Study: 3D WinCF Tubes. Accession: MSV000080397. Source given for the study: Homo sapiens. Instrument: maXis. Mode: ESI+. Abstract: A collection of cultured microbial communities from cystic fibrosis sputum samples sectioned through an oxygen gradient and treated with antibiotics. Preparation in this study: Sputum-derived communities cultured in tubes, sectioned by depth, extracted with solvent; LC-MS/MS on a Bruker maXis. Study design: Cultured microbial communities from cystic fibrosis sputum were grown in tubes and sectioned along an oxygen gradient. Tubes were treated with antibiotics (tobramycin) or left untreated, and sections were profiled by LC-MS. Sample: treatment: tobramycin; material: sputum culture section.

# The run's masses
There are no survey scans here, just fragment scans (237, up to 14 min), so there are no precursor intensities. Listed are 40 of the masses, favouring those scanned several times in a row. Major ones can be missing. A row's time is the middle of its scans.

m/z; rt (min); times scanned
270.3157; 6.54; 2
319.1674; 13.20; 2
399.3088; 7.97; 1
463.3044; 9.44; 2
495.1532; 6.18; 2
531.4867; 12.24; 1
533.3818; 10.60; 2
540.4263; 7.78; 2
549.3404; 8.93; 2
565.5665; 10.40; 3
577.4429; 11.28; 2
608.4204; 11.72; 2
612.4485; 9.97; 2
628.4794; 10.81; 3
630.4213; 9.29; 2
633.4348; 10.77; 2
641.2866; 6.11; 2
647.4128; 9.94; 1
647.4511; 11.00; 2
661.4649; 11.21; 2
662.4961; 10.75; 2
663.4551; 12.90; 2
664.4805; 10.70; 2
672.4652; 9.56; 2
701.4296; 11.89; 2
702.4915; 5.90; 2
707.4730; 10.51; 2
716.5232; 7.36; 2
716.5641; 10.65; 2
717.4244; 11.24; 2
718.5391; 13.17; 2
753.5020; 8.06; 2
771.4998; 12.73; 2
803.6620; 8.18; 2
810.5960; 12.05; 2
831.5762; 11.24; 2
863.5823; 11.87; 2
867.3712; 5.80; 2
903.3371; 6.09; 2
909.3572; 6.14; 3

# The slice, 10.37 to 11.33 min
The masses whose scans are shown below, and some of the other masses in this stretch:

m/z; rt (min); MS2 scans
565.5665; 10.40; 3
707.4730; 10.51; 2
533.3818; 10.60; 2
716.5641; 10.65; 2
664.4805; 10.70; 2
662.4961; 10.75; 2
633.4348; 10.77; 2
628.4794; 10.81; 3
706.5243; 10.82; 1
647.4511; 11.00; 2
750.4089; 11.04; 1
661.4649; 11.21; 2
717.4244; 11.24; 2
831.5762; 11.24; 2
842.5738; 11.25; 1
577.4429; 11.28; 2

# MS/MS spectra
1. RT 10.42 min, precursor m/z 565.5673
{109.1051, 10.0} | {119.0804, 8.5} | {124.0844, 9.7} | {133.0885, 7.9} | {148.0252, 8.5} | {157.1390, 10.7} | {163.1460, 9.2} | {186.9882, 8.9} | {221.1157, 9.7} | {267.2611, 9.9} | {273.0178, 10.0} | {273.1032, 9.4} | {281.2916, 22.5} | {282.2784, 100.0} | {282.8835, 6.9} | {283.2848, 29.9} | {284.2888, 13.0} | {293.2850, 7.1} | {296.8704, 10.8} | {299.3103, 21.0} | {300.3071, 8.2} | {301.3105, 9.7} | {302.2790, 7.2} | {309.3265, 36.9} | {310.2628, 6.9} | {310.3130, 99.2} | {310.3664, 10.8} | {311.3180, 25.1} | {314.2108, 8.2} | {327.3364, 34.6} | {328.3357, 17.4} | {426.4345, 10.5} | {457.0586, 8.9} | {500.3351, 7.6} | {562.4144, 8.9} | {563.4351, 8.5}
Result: The ion is C36H73N2O2+. This scan alone may not settle the call.

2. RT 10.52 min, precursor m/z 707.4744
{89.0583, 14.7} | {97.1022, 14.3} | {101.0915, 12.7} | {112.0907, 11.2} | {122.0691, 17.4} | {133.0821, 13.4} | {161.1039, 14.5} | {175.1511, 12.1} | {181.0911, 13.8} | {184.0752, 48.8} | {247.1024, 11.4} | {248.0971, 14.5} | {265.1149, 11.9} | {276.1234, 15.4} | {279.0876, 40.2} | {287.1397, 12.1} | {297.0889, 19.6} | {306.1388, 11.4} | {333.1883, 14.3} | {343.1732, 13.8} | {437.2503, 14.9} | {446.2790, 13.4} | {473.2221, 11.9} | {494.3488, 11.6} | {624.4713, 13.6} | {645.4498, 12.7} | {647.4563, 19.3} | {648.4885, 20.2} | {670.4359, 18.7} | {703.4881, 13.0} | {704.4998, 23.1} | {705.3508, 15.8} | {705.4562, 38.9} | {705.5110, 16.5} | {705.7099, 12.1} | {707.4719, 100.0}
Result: By mass alone: 97.1022 C7H13+, 89.0583 C4H9O2+. No confident formula. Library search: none.

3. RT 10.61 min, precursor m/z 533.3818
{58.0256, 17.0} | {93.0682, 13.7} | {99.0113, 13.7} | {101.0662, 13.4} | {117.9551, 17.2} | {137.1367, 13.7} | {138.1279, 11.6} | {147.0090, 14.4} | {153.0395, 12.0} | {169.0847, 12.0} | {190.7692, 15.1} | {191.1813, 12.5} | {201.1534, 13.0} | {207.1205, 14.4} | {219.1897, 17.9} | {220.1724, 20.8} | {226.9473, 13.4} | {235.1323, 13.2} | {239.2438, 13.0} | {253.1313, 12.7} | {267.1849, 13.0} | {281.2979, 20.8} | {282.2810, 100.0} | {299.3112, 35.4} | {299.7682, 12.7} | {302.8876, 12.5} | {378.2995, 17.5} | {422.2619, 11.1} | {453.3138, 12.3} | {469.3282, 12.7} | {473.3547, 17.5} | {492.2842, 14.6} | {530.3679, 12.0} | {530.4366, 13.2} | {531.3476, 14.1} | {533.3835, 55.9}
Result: By mass alone: 138.1279 C9H16N+. No confident formula. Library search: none.

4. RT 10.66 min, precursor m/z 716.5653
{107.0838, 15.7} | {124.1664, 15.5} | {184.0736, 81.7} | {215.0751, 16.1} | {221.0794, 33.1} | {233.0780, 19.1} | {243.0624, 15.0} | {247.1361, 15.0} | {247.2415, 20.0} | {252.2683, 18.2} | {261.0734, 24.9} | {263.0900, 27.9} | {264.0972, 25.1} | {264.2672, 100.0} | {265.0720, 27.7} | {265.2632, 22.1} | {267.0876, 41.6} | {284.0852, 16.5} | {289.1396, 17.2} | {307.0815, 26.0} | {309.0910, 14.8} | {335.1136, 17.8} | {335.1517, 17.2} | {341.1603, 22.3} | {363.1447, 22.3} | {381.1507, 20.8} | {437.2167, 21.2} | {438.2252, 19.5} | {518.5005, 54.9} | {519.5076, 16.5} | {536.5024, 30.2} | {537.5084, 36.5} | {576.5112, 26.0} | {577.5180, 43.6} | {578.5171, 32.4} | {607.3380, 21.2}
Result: Neutral losses: C6H12O6 to 536.5024. Tentative formulas, best first: C40H78NO9+, score 0.46. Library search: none.

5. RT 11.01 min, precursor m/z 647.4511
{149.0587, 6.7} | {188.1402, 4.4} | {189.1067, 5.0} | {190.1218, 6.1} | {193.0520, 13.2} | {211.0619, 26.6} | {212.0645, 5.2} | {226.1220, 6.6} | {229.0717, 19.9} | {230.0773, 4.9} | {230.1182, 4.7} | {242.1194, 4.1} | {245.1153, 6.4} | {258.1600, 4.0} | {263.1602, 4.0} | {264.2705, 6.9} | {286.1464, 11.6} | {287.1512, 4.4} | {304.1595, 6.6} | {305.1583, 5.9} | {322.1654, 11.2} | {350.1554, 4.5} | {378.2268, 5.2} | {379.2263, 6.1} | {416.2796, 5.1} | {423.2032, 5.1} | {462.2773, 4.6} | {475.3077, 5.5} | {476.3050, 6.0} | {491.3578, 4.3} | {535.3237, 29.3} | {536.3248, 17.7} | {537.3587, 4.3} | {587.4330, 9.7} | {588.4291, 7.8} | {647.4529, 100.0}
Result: Tentative composition C36H64NaO8+. Another ion of the same compound would help confirm this.

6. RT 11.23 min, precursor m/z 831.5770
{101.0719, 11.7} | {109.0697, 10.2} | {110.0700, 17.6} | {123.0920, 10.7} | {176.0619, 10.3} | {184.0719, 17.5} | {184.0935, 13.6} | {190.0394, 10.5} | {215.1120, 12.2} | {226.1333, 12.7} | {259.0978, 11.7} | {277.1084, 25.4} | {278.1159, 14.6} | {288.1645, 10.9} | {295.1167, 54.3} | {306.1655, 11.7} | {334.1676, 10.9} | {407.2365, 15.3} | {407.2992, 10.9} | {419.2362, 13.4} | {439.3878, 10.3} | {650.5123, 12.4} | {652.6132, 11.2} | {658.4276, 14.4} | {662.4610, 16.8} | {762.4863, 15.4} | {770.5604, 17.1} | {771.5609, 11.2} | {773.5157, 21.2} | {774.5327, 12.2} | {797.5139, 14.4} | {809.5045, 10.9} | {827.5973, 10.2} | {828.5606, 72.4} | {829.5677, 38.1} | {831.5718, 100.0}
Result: By mass alone: 123.0920 C7H11N2+, 101.0719 C4H9N2O+. No confident formula. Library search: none.

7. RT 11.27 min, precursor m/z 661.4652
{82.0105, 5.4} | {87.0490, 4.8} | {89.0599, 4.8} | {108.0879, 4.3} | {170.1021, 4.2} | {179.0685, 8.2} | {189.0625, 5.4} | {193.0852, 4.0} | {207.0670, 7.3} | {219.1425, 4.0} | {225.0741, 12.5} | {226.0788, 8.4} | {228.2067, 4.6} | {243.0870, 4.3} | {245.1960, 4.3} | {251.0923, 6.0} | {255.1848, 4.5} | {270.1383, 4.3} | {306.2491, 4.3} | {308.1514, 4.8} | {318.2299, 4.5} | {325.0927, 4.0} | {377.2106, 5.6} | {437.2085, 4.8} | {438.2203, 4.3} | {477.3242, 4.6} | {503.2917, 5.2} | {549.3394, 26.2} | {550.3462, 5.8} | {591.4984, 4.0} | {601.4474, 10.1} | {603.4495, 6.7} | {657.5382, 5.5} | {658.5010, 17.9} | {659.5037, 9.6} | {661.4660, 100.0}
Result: By mass alone: 170.1021 C6H12N5O+, 89.0599 C4H9O2+. No confident formula. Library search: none.

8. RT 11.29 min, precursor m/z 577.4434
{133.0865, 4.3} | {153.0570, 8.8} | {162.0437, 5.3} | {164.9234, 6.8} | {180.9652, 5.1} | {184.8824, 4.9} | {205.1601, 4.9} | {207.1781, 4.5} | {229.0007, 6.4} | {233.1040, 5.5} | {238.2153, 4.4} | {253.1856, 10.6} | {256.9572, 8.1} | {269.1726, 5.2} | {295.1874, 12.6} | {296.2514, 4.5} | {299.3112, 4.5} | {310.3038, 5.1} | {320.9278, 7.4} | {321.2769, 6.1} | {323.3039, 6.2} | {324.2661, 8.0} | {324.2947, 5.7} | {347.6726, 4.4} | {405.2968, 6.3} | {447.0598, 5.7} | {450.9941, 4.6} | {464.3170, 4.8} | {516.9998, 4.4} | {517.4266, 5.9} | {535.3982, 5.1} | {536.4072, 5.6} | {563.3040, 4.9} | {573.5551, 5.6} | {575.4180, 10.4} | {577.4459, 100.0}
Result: Tentative composition C35H61O6+. This scan alone may not settle the call.

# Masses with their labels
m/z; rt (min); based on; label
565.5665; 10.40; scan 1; probably C36H73N2O2+
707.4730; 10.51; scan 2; unassigned
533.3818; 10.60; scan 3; unassigned
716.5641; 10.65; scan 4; unassigned
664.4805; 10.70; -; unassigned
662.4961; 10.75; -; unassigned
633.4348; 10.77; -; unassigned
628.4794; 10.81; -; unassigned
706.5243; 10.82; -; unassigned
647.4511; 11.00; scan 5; tentatively C36H64NaO8+
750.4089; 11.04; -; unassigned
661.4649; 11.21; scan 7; unassigned
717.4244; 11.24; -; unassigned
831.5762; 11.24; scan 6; unassigned
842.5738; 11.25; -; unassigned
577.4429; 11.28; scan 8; tentatively C35H61O6+